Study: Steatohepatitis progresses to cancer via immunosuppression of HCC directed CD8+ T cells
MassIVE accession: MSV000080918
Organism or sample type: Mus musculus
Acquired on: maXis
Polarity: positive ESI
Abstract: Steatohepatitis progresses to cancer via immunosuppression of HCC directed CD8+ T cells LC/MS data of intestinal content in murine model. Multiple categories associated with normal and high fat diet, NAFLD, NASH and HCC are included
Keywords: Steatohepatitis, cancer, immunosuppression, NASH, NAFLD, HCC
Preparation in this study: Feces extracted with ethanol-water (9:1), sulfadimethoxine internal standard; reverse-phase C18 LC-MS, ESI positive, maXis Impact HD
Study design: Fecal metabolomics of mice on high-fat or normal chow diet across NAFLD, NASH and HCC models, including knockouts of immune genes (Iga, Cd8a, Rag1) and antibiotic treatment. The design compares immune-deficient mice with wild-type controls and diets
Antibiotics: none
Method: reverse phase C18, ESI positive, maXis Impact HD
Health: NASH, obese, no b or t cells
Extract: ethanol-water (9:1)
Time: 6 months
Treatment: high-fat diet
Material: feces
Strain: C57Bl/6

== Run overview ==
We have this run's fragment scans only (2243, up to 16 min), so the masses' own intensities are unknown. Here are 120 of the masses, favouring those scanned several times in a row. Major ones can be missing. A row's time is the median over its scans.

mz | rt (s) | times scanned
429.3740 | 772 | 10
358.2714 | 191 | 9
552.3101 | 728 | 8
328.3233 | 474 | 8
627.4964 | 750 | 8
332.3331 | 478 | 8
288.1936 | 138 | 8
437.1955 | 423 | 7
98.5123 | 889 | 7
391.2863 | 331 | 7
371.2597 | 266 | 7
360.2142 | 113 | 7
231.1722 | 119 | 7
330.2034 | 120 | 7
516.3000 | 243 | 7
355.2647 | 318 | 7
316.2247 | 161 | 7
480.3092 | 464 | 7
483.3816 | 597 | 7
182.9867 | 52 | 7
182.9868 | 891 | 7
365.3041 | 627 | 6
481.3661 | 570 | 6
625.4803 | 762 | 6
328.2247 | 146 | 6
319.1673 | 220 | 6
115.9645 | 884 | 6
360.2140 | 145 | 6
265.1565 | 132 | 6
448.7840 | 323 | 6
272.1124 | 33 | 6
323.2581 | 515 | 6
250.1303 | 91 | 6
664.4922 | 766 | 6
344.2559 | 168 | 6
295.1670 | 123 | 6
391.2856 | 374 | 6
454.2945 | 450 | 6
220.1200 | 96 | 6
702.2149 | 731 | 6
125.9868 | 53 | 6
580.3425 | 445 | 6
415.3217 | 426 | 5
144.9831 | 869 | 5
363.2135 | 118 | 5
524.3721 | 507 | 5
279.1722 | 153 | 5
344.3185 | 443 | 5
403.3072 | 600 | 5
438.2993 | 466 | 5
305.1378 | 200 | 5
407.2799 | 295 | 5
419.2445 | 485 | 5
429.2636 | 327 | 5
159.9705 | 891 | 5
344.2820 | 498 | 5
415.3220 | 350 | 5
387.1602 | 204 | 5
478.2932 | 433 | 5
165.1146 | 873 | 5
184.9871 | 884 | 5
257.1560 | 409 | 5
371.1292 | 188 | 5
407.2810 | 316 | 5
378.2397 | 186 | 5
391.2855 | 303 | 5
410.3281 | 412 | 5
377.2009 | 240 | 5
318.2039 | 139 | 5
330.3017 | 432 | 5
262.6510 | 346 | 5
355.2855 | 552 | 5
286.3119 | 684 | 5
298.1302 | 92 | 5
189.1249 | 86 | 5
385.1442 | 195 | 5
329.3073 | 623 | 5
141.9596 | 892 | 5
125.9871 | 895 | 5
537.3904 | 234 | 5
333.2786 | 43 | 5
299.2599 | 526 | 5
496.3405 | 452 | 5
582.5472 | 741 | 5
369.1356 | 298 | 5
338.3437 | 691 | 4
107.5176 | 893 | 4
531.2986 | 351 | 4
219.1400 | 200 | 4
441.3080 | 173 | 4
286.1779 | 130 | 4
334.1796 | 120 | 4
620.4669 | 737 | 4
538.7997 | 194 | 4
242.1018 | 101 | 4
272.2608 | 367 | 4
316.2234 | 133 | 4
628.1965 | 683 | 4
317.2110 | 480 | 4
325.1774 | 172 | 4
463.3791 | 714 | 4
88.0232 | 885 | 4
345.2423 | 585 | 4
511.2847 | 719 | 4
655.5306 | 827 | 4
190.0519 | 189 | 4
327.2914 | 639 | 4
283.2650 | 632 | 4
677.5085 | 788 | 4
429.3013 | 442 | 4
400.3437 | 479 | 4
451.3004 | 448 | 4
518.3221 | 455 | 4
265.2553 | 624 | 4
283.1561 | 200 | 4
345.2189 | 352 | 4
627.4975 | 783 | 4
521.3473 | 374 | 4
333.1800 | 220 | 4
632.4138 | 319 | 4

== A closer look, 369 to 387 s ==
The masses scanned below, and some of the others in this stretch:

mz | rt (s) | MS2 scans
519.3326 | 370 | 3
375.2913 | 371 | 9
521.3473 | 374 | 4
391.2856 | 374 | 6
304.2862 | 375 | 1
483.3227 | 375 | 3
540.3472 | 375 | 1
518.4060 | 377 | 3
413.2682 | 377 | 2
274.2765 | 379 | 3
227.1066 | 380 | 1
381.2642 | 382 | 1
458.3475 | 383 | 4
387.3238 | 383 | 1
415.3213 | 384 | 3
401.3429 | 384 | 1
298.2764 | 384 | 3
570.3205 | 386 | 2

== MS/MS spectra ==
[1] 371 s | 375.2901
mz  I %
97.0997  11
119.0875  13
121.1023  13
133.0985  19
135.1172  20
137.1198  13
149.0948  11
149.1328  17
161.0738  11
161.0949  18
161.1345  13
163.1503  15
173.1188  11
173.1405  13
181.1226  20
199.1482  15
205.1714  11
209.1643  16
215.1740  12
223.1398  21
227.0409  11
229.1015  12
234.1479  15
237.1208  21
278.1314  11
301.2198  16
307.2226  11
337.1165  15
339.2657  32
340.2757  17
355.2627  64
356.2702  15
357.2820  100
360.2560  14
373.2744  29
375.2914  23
Ion formula C24H39O3+; adduct and structure open.

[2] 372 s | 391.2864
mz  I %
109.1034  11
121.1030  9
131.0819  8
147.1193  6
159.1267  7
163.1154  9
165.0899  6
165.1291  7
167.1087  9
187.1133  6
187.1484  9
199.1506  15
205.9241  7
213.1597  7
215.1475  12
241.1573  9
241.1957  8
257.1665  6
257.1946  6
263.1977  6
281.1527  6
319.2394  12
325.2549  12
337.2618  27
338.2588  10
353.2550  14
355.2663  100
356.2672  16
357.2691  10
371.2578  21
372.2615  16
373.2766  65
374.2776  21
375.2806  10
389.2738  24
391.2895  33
Ion formula C24H39O4+; adduct and structure open.
Structure candidates for C24H38O4 [M+H]+, most likely first: 0.19 3a,7k-chenodeoxy-cholic-acid, CC(CCC(=O)O)C1CCC2C3C(=O)CC4CC(O)CCC4(C)C3CCC12C; 0.03 3beta-Hydroxy-11-oxo-5beta-cholan-24-oic Acid, CC(CCC(=O)O)C1CCC2C3CCC4CC(O)CCC4(C)C3C(=O)CC12C; 0.78 none of these
Peak formulas, by exact mass: 373.2766 C24H37O3+ loss of H2O; 355.2663 C24H35O2+ loss of 2 H2O; 325.2549 C23H33O+; 319.2394 C24H31+; 263.1977 C17H27O2+; 241.1957 C18H25+; 187.1484 C14H19+; 187.1133 C13H15O+; 165.1291 C11H17O+; 165.0899 C10H13O2+

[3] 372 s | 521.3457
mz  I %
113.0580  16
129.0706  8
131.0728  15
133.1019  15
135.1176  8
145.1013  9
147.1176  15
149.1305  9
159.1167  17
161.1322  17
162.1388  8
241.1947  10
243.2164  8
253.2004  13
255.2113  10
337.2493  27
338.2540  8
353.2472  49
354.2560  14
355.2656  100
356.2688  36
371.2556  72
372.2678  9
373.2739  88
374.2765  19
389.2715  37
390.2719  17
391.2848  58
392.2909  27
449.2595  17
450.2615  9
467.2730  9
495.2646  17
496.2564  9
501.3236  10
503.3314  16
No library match. Formula candidates: C25H49N2O9+ 0.11. Precursor loses H2O to 503.3314. Fragments with one fitting formula: 135.1176 C10H15+.

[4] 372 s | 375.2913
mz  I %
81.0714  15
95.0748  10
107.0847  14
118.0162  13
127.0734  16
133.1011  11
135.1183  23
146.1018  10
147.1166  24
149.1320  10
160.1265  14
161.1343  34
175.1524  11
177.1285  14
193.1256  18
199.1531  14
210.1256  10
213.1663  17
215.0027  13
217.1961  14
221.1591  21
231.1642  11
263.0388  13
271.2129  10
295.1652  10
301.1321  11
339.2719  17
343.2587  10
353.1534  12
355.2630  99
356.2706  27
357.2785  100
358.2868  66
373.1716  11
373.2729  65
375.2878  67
Best ion formula, uncertain: C24H39O3+.

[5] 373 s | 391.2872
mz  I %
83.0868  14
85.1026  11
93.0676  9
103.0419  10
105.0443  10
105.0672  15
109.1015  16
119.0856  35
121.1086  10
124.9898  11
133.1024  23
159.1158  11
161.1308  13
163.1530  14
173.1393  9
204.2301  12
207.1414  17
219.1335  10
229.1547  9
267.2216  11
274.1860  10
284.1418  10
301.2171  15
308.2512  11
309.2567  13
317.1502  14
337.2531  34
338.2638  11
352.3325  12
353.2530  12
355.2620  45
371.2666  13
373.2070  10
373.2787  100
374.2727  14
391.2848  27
Best ion formula, uncertain: C24H39O4+.

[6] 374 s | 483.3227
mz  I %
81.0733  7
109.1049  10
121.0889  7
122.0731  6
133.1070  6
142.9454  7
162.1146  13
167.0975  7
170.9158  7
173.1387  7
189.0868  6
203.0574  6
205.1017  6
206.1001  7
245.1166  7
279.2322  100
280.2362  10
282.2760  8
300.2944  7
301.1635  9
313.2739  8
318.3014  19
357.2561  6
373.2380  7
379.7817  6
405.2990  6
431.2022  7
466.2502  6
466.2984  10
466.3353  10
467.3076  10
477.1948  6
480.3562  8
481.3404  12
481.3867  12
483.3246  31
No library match. No confident formula. Precursor loses NH3 to 466.2984.

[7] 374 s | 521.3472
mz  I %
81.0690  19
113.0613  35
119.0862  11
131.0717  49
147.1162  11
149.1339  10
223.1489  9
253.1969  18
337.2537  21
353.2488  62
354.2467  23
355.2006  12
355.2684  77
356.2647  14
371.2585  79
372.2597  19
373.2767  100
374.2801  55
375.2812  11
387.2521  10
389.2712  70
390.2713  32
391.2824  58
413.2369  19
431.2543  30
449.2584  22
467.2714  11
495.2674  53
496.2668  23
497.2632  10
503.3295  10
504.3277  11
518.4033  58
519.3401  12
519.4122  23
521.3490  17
Best ion formula, uncertain: C30H49O7+.

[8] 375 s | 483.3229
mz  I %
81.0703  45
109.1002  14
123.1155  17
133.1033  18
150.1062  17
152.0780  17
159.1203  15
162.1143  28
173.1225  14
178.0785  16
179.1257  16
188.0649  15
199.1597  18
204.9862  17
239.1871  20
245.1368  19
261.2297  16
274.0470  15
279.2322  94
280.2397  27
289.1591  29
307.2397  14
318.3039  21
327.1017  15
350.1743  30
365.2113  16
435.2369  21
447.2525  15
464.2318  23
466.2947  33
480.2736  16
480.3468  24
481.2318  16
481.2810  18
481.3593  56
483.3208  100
Best ion formula, uncertain: C22H48N2O7P+. This scan alone may not settle the call.
Peak formulas, by exact mass: 483.3208 C22H48N2O7P+ precursor; 466.2947 C22H45NO7P+ loss of NH3; 307.2397 C16H36O3P+; 123.1155 C9H15+; 109.1002 C8H13+; 81.0703 C6H9+

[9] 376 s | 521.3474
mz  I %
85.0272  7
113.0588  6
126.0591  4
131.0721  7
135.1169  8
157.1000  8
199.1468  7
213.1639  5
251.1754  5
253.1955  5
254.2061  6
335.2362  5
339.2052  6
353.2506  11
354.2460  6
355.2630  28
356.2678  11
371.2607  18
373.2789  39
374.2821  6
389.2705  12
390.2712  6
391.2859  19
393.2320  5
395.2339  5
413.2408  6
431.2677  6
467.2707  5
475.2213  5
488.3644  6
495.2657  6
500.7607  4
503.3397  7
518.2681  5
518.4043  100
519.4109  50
Best ion formula, uncertain: C30H49O7+. Some main peaks are unassigned, so the spectrum may be mixed.

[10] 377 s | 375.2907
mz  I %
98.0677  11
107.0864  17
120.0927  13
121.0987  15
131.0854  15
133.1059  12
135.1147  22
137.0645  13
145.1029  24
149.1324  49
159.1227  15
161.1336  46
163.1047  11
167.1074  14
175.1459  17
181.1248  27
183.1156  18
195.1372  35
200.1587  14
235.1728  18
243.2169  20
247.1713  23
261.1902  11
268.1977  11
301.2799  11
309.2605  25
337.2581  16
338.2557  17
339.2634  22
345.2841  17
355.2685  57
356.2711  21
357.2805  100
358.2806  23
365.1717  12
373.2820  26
Ion formula C24H39O3+; adduct and structure open. Some main peaks are unassigned, so the spectrum may be mixed.

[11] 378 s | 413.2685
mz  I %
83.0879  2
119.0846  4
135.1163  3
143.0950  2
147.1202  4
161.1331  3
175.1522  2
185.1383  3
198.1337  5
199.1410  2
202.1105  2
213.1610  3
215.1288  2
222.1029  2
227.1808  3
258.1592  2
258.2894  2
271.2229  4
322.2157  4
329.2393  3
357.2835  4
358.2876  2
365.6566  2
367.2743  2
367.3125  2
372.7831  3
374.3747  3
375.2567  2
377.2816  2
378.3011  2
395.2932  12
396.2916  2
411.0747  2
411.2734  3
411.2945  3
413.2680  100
Best ion formula, uncertain: C24H38NaO4+. This scan alone may not settle the call.

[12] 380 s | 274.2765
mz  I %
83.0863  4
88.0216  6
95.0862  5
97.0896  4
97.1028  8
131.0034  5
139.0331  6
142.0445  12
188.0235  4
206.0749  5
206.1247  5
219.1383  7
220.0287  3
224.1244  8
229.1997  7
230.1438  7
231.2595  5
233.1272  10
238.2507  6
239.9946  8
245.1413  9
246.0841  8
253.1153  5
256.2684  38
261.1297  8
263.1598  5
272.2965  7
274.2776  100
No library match. No confident formula.

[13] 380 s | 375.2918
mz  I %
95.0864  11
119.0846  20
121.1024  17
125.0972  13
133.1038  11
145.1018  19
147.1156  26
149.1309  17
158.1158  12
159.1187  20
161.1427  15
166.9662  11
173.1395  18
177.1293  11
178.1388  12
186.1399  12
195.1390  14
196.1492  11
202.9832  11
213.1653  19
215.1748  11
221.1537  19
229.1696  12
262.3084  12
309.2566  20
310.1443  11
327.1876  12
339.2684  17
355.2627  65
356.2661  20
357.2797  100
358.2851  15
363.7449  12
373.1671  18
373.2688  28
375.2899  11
Best ion formula, uncertain: C24H39O3+.

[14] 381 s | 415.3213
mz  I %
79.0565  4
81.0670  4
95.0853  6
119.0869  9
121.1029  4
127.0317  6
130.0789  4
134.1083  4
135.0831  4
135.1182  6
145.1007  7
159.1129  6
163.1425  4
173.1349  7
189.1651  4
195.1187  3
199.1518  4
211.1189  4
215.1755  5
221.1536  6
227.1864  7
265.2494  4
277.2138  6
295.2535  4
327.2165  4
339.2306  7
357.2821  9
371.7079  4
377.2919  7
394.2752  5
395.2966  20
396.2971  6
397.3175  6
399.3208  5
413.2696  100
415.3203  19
Best ion formula, uncertain: C27H43O3+. Some main peaks are unassigned, so the spectrum may be mixed.

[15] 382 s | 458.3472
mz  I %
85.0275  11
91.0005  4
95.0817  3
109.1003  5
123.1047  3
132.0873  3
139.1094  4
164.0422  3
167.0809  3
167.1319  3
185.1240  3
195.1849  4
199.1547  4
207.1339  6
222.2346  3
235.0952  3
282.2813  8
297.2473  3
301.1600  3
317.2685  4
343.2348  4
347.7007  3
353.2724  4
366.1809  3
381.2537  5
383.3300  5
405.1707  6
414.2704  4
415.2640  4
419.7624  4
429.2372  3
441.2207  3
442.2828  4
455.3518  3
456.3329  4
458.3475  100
Best ion formula, uncertain: C25H48NO6+. This scan alone may not settle the call.

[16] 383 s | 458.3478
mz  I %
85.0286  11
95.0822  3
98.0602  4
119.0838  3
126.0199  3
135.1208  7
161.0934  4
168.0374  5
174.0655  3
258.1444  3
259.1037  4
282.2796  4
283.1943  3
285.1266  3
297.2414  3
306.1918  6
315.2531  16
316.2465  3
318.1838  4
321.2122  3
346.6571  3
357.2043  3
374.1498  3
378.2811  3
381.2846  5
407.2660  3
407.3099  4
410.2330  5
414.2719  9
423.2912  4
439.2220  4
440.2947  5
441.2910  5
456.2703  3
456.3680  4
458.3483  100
Best ion formula, uncertain: C25H48NO6+. This scan alone may not settle the call.

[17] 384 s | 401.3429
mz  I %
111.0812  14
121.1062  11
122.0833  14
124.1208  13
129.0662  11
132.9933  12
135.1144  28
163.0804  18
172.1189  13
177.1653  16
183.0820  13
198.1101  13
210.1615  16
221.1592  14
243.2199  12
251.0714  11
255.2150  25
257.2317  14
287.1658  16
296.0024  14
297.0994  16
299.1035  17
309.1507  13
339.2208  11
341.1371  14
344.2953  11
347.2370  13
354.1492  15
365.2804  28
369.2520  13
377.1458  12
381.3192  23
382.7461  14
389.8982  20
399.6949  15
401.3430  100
Best ion formula, uncertain: C27H45O2+. This scan alone may not settle the call. Some main peaks are unassigned, so the spectrum may be mixed.

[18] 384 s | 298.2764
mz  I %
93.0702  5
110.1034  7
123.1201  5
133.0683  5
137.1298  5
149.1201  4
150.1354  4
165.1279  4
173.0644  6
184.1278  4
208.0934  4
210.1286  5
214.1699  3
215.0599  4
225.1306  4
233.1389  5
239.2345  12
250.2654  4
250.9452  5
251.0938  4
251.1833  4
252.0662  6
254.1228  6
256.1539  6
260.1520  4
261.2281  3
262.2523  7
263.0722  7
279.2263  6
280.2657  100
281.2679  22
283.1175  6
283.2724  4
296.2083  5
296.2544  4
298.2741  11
Best ion formula, uncertain: C18H36NO2+.
Peak formulas, by exact mass: 298.2741 C18H36NO2+ precursor; 280.2657 C18H34NO+ loss of H2O; 262.2523 C18H32N+ loss of 2 H2O; 239.2345 C16H31O+ loss of C2H5NO; 93.0702 C7H9+

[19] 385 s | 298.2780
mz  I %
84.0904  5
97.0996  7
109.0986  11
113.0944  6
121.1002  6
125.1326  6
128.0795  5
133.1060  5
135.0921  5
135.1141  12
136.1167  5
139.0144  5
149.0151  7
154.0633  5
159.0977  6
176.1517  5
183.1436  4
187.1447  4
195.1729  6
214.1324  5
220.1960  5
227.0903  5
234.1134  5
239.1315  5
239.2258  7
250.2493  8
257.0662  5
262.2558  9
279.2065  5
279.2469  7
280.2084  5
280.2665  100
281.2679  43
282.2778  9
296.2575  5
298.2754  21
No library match. No confident formula. Precursor loses H2O to 280.2665. Fragments with one fitting formula: 97.0996 C7H13+.

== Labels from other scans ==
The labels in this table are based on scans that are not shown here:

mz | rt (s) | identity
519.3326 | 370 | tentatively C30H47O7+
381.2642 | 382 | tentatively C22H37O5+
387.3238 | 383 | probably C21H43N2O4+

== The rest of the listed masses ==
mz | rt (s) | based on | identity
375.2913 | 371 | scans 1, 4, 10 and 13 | probably C24H39O3+
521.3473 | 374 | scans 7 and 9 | tentatively C30H49O7+
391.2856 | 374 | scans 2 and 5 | C24H39O4+
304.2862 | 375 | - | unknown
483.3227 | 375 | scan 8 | tentatively C22H48N2O7P+
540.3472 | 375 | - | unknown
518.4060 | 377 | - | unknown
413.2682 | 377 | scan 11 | tentatively C24H38NaO4+
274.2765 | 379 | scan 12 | unknown
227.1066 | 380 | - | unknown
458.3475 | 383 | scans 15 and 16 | tentatively C25H48NO6+
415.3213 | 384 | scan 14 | tentatively C27H43O3+ (the spectrum may be mixed)
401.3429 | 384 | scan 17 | tentatively C27H45O2+ (the spectrum may be mixed)
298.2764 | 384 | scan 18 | tentatively C18H36NO2+
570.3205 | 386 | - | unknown